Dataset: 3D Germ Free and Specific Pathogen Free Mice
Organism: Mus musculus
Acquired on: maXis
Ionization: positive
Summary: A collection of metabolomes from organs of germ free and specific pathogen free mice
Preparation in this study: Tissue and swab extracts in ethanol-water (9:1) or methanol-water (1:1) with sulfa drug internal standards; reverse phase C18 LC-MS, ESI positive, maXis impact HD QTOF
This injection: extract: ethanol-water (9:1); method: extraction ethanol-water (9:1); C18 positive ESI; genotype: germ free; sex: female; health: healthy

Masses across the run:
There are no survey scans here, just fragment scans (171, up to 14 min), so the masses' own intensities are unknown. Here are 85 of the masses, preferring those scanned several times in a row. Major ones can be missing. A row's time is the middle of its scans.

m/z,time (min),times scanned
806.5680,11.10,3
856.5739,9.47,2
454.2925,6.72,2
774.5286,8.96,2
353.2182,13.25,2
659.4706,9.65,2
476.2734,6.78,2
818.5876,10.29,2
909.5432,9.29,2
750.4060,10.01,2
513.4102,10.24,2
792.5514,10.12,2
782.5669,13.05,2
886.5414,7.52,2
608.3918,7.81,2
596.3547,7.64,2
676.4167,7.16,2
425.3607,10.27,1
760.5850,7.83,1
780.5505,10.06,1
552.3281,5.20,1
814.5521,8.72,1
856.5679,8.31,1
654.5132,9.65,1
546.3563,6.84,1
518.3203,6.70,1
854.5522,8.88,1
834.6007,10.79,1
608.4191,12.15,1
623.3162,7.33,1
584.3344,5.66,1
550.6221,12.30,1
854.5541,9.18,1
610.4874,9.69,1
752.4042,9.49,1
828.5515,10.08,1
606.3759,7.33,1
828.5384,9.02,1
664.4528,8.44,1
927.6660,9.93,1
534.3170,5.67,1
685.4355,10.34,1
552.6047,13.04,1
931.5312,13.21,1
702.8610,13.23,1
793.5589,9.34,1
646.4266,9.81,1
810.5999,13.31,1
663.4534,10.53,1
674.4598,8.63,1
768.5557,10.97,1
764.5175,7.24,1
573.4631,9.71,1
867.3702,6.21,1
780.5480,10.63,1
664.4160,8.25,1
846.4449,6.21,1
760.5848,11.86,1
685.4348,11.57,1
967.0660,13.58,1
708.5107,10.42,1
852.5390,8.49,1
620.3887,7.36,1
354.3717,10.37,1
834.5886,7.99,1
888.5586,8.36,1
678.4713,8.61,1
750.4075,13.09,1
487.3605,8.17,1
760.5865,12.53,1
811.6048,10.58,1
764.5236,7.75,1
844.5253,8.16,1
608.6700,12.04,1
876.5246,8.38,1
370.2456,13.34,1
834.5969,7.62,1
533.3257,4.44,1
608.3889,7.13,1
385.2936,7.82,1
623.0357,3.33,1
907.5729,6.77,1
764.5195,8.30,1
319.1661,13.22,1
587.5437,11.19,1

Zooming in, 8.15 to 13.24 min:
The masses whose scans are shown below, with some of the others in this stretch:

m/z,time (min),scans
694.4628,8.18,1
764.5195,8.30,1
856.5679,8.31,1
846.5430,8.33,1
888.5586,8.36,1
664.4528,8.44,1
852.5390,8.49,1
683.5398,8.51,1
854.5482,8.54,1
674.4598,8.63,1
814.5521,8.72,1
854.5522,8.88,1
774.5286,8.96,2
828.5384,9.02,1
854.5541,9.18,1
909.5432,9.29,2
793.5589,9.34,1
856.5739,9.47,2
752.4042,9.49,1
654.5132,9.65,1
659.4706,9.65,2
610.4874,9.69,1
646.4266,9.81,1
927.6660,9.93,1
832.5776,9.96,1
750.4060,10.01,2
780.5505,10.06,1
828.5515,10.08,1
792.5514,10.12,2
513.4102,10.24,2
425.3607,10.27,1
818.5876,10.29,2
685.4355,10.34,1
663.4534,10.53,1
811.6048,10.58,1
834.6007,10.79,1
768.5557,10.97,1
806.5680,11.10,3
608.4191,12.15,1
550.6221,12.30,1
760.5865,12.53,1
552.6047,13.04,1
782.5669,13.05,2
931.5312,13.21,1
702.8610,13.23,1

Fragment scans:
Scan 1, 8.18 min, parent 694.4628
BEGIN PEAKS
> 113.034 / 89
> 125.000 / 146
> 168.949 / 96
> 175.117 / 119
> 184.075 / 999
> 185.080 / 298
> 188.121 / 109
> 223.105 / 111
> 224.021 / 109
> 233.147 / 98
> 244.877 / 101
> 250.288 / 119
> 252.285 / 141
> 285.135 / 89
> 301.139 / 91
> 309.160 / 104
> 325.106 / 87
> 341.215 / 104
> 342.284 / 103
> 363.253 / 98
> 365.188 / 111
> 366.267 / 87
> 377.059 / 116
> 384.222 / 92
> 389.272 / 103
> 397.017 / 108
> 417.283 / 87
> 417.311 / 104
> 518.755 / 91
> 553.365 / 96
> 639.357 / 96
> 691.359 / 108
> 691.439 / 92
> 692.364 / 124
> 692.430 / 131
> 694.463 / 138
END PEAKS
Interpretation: A weak lead: PS 29:0, C35H68NO10P, [M+H]+.
Peaks: m/z 694.463 C35H69NO10P+ precursor; m/z 417.311 C23H46O4P+; m/z 417.283 C22H41O7+; m/z 363.253 C22H35O4+; m/z 341.215 C25H27N+•; m/z 309.160 C17H26O3P+; m/z 301.139 C11H26O7P+; m/z 285.135 C14H21O6+; m/z 184.075 C12H10NO+; m/z 125.000 C2H6O4P+

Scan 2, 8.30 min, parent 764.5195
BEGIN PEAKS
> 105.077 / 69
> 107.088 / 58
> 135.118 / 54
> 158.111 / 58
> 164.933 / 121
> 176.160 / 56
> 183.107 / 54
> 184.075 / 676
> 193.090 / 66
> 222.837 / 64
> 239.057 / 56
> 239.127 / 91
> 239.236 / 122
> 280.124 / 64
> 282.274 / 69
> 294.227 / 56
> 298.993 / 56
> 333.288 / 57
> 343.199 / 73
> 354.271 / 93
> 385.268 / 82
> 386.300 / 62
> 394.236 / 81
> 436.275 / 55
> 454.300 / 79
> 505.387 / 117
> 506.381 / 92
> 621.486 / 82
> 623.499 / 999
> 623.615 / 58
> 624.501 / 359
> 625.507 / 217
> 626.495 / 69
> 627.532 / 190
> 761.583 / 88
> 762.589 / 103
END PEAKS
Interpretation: Tentative composition C43H75NO8P+.
Peaks: m/z 627.532 C41H71O4+ (C2H4NO4P lost); m/z 505.387 C31H53O5+; m/z 294.227 C14H32NO5+; m/z 239.236 C16H31O+; m/z 239.127 C13H19O4+; m/z 184.075 C12H10NO+; m/z 135.118 C10H15+

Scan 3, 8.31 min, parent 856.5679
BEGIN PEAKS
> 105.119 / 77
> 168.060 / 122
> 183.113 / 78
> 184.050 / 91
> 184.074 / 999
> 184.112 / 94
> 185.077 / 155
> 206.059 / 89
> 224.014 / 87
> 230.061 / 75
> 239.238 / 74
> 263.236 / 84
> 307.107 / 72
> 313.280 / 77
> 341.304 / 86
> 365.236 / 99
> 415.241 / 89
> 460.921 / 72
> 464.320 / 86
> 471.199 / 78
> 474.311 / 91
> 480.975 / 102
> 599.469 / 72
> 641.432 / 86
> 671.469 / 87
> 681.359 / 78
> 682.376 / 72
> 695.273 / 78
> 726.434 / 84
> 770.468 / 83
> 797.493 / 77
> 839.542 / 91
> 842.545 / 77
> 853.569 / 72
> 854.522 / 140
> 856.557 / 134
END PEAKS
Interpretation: Tentative composition C46H83NO11P+.
Peaks: m/z 839.542 C46H80O11P+ (NH3 lost); m/z 797.493 C43H74O11P+ (C3H9N lost); m/z 726.434 C38H65NO10P+ (C8H18O lost); m/z 599.469 C38H63O5+; m/z 471.199 C19H36O11P+; m/z 341.304 C21H41O3+; m/z 263.236 C18H31O+; m/z 239.238 C16H31O+; m/z 206.059 C14H8NO+; m/z 184.112 C13H14N+; m/z 184.074 C5H15NO4P+

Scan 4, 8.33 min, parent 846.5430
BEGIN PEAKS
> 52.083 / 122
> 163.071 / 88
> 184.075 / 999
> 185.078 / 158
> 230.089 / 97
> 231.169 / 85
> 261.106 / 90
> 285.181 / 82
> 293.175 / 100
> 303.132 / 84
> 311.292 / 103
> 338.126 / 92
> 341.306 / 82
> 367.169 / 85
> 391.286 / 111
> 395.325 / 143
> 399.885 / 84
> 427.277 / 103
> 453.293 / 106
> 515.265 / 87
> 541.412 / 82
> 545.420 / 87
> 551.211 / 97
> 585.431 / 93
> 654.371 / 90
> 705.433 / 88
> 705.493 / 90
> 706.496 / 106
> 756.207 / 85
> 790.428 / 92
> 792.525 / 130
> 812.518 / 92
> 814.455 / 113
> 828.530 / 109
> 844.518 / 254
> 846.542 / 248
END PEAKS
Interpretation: Tentative composition C44H81NO12P+. This scan alone may not settle the call.
Peaks: m/z 846.542 C44H81NO12P+ precursor; m/z 706.496 C41H71O7P+•; m/z 705.433 C36H66O11P+ (C8H15NO lost); m/z 585.431 C33H62O6P+; m/z 545.420 C34H57O5+; m/z 541.412 C31H57O7+; m/z 391.286 C24H39O4+; m/z 341.306 C21H41O3+; m/z 293.175 C17H25O4+; m/z 285.181 C12H30O5P+; m/z 184.075 C12H10NO+

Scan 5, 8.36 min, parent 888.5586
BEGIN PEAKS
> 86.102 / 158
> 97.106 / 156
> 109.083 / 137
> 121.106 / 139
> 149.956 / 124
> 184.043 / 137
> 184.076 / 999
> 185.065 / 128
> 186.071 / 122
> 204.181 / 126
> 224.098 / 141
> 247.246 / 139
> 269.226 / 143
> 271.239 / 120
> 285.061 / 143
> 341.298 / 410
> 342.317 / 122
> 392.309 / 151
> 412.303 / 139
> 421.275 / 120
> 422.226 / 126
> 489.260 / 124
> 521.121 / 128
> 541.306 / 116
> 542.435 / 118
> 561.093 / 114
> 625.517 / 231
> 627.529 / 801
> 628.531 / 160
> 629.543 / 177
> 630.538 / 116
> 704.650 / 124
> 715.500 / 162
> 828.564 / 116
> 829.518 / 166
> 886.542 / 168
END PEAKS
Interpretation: Tentative composition C46H83NO13P+.
Peaks: m/z 829.518 C44H78O12P+ (C2H5NO lost); m/z 542.435 C31H61NO4P+; m/z 489.260 C24H42O8P+; m/z 421.275 C28H37O3+; m/z 342.317 C24H40N+; m/z 285.061 C12H13O8+; m/z 269.226 C20H29+; m/z 185.065 C5H13O7+; m/z 184.076 C12H10NO+

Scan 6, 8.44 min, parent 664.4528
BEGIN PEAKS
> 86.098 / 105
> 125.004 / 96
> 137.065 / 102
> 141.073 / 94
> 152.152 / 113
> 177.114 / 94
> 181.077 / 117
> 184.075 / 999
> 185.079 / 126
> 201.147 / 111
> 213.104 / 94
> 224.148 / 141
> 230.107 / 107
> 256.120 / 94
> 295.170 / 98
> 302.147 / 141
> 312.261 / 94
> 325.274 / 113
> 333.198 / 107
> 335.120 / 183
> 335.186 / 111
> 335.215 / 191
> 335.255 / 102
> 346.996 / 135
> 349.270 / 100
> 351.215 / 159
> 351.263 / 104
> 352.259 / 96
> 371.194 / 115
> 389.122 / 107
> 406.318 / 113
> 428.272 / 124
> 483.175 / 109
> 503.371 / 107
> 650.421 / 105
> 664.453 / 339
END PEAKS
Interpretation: Tentative composition C34H67NO9P+.
Peaks: m/z 664.453 C34H67NO9P+ precursor; m/z 503.371 C31H51O5+; m/z 406.318 C21H44NO6+; m/z 351.215 C20H31O5+; m/z 335.186 C19H27O5+; m/z 325.274 C20H37O3+; m/z 295.170 C20H23O2+; m/z 256.120 C12H18NO5+; m/z 224.148 C9H22NO5+; m/z 184.075 C12H10NO+
Chance of each structure for C34H68NO10P [M+H-H2O]+: COCCCCCCCCCCCC(=O)OCC(COP(=O)([O-])OCC[N+](C)(C)C)OC(=O)CCCCCCCCCCCOC (0.06); something else (0.94)

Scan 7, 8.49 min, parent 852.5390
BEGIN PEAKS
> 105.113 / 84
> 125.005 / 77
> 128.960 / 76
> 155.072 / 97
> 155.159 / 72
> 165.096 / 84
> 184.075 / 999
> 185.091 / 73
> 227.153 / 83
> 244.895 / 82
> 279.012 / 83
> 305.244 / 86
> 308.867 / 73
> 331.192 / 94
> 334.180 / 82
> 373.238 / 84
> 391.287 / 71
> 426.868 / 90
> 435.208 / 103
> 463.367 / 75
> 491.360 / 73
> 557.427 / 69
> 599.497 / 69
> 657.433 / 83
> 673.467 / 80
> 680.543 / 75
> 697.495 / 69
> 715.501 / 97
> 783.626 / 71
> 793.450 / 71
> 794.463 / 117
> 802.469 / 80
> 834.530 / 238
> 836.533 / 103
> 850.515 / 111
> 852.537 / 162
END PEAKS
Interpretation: A weak lead: PC 38:7;O3, C46H78NO11P, [M+H]+.
Peaks: m/z 852.537 C46H79NO11P+ precursor; m/z 834.530 C46H77NO10P+ (H2O lost); m/z 794.463 C42H69NO11P+ (C4H10 lost); m/z 697.495 C43H70O5P+ (C3H9NO6 lost); m/z 373.238 C23H33O4+; m/z 331.192 C20H27O4+; m/z 184.075 C12H10NO+

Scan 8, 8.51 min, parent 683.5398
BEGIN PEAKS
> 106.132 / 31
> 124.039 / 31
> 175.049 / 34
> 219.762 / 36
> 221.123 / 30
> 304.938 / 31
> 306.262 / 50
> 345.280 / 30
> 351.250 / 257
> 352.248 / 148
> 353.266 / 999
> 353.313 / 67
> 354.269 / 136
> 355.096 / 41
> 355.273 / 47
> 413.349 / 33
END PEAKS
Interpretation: Tentative composition C38H76NaO8+. This scan alone may not settle the call.
Peaks: m/z 353.266 C19H38NaO4+; m/z 351.250 C19H36NaO4+

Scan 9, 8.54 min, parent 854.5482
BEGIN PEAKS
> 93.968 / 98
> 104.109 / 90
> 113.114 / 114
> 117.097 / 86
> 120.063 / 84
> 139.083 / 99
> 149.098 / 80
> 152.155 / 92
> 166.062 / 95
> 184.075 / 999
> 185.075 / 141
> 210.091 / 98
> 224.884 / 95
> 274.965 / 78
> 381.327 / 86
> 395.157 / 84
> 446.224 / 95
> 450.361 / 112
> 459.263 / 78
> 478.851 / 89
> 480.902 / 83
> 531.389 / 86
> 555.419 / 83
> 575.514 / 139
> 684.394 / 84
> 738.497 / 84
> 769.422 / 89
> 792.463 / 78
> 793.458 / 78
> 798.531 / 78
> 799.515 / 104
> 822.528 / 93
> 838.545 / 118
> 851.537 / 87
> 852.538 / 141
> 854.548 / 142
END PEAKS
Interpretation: A weak lead: PC 38:6;O3, C46H80NO11P, [M+H]+. This scan alone may not settle the call.
Peaks: m/z 854.548 C46H81NO11P+ precursor; m/z 822.528 C45H77NO10P+ (CH4O lost); m/z 798.531 C43H77NO10P+ (C3H4O lost); m/z 575.514 C34H72O4P+; m/z 555.419 C32H60O5P+; m/z 531.389 C29H55O8+; m/z 459.263 C27H40O4P+; m/z 210.091 C14H12NO+; m/z 184.075 C12H10NO+; m/z 166.062 C5H13NO3P+

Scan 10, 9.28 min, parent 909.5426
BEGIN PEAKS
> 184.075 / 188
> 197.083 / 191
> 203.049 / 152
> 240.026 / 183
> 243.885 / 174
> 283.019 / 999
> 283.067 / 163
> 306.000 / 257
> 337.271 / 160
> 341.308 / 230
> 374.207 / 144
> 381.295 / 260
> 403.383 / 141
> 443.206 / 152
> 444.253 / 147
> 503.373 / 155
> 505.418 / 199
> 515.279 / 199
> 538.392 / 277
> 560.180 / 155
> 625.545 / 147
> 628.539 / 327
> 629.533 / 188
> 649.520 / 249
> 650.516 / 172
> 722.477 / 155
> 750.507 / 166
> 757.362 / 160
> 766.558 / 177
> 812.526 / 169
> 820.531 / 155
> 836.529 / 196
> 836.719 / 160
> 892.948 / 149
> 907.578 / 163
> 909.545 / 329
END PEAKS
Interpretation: Probably PI 38:4, C47H83O13P, as [M+Na]+. This scan alone may not settle the call.
Peaks: m/z 909.545 C47H83NaO13P+ precursor; m/z 515.279 C26H44O8P+; m/z 337.271 C19H38NaO3+; m/z 283.019 C6H13NaO9P+; m/z 240.026 C10H8O7+•

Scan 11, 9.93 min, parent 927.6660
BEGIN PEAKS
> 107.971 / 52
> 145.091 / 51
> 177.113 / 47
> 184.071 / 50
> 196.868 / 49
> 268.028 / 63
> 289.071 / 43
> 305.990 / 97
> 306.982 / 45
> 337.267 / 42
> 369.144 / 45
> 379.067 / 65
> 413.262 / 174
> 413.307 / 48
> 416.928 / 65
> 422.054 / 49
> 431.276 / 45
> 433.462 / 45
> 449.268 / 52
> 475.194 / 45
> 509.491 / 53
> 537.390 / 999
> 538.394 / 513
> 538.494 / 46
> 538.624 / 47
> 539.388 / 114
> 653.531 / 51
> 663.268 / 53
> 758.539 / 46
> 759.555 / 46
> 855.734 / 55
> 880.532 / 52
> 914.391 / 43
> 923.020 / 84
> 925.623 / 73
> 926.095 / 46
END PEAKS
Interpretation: Tentative composition C54H91N2O10+.
Peaks: m/z 759.555 C44H75N2O8+ (C10H16O2 lost); m/z 539.388 C26H55N2O9+; m/z 538.394 C27H56NO9+; m/z 537.390 C30H53N2O6+; m/z 509.491 C33H65O3+; m/z 475.194 C25H31O9+; m/z 449.268 C29H37O4+; m/z 413.307 C27H41O3+; m/z 379.067 C17H15O10+; m/z 369.144 C20H21N2O5+; m/z 289.071 C15H13O6+

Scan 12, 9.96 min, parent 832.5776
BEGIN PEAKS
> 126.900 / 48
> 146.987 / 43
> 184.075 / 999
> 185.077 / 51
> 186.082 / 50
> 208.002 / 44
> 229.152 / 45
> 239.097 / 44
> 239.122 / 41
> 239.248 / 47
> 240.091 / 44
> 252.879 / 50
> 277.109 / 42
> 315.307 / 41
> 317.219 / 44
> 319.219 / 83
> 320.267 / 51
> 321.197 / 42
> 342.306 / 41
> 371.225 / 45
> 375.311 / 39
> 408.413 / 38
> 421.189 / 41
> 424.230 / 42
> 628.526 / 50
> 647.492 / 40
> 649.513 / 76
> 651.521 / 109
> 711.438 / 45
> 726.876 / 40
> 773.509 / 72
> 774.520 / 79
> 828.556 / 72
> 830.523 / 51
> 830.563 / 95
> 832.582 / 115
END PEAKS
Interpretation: Tentative composition C46H84NNaO8P+. Class: Glycerophospholipids. This ion alone may not settle the call.
Peaks: m/z 832.582 C46H84NNaO8P+ precursor; m/z 773.509 C43H75NaO8P+ (C3H9N lost); m/z 628.526 C38H71NNaO4+; m/z 315.307 C23H39+; m/z 184.075 C12H10NO+

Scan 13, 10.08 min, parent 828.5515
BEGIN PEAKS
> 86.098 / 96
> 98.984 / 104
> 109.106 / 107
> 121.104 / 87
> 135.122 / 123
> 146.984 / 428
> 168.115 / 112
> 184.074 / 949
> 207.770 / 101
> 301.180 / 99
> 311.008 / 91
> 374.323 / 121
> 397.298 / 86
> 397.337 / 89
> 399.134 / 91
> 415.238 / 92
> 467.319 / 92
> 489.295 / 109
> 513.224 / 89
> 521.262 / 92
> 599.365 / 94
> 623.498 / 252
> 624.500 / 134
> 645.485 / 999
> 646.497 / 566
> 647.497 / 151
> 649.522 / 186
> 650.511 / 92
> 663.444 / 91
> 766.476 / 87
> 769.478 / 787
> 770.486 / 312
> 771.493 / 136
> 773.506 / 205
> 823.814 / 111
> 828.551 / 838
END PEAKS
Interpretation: Ion formula C46H80NNaO8P+; adduct and structure open.
Peaks: m/z 828.551 C46H80NNaO8P+ precursor; m/z 773.506 C43H75NaO8P+ (C3H5N lost); m/z 771.493 C43H73NaO8P+ (C3H7N lost); m/z 770.486 C43H72NaO8P+•; m/z 769.478 C43H71NaO8P+ (C3H9N lost); m/z 649.522 C43H69O4+; m/z 599.365 C30H57NaO8P+; m/z 521.262 C26H43NaO7P+; m/z 301.180 C19H25O3+; m/z 146.984 C4H4O4P+

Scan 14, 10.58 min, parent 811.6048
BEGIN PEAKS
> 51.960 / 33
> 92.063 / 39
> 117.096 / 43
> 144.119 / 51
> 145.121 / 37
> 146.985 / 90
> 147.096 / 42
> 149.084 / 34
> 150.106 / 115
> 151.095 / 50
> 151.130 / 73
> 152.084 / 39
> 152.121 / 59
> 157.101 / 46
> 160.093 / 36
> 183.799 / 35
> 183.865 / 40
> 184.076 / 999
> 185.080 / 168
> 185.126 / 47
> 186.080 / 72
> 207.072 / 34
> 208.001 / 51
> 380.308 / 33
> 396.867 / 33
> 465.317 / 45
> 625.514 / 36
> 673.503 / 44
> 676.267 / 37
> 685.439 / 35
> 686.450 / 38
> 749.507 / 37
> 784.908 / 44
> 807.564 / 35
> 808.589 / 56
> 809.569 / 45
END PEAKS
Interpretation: Tentative composition C46H85NO8P+. The selected precursor is its M+1 isotope peak.

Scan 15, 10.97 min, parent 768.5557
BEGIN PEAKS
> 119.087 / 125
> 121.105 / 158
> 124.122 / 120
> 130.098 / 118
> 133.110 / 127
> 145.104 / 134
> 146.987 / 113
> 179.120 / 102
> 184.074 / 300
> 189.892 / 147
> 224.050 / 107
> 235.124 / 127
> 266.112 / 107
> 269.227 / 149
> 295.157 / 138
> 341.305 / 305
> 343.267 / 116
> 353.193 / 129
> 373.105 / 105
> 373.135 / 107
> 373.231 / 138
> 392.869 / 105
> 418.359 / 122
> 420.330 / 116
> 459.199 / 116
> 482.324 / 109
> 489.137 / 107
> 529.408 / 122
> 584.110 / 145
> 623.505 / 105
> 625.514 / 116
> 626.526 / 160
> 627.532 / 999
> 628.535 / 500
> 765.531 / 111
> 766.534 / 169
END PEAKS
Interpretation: Ion formula C43H79NO8P+; adduct and structure open. Class: Glycerophospholipids.
Peaks: m/z 627.532 C41H71O4+ (C2H8NO4P lost); m/z 626.526 C37H73NO4P+ (C6H6O4 lost); m/z 623.505 C41H67O4+; m/z 482.324 C23H49NO7P+; m/z 459.199 C21H34NO8P+•; m/z 373.105 C16H22O8P+; m/z 341.305 C21H41O3+; m/z 295.157 C19H21NO2+•; m/z 269.227 C20H29+; m/z 184.074 C5H15NO4P+

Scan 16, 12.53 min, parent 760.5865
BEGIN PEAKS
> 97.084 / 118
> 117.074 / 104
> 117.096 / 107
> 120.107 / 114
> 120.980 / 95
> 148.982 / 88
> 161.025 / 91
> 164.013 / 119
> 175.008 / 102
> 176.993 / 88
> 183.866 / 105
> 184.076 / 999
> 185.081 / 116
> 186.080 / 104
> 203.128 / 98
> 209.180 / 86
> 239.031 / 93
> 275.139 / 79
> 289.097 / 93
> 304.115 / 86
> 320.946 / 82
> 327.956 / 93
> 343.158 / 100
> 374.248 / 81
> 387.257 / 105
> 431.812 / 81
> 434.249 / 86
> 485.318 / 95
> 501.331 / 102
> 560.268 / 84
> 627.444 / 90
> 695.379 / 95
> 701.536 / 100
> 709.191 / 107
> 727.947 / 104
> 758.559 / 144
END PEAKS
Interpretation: Probably PC 34:1, C42H82NO8P, as [M+H]+.

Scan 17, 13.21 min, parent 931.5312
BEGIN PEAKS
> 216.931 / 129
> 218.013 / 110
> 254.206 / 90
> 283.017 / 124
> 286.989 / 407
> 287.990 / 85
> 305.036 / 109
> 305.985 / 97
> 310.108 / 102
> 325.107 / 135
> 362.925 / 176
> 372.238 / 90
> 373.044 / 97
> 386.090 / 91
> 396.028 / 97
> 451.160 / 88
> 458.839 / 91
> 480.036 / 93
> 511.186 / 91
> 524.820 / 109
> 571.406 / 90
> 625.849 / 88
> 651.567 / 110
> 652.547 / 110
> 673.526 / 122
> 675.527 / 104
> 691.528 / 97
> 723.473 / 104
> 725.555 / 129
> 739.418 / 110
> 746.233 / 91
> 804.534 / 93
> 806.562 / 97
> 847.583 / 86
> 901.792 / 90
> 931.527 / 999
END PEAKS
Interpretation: Probably PI 40:7, C49H81O13P, as [M+Na]+.

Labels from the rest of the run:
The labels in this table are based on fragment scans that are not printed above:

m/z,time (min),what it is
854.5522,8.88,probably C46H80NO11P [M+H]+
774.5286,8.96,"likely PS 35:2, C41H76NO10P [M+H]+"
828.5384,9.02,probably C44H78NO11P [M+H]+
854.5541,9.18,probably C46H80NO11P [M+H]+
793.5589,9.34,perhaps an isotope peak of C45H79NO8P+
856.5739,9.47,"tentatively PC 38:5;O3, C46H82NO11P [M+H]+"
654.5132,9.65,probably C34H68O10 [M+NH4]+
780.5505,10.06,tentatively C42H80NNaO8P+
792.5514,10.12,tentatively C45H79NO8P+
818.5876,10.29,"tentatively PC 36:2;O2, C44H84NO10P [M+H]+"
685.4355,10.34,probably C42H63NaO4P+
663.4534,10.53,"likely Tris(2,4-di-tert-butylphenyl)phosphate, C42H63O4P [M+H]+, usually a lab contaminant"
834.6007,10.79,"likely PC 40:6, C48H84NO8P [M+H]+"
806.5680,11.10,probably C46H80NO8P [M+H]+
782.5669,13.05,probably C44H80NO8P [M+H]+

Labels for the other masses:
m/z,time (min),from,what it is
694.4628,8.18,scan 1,"tentatively PS 29:0, C35H68NO10P [M+H]+"
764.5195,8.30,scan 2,tentatively C43H75NO8P+
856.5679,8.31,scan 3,tentatively C46H83NO11P+
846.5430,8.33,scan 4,tentatively C44H81NO12P+
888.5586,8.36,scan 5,tentatively C46H83NO13P+
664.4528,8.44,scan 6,tentatively C34H67NO9P+
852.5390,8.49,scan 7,"tentatively PC 38:7;O3, C46H78NO11P [M+H]+"
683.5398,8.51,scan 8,tentatively C38H76NaO8+
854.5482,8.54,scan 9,"tentatively PC 38:6;O3, C46H80NO11P [M+H]+"
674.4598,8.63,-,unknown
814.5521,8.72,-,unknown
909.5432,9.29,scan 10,"likely PI 38:4, C47H83O13P [M+Na]+"
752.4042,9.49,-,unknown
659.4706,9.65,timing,probably [M+Na]+ of the molecule that gives 654.5132 (C34H68O10)
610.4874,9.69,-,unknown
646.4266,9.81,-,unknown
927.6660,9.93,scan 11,tentatively C54H91N2O10+
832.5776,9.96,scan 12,tentatively C46H84NNaO8P+
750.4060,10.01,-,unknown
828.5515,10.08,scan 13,C46H80NNaO8P+
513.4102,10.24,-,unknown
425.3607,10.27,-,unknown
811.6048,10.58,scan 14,perhaps an isotope peak of C46H85NO8P+
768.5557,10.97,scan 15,C43H79NO8P+
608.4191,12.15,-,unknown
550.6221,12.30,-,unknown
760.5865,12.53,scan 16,"likely PC 34:1, C42H82NO8P [M+H]+"
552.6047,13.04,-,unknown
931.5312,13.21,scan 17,"likely PI 40:7, C49H81O13P [M+Na]+"
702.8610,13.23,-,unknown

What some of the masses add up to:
- At 9.65 min, 2 masses probably come from one molecule, C34H68O10: 654.5132 [M+NH4]+ and 659.4706 [M+Na]+.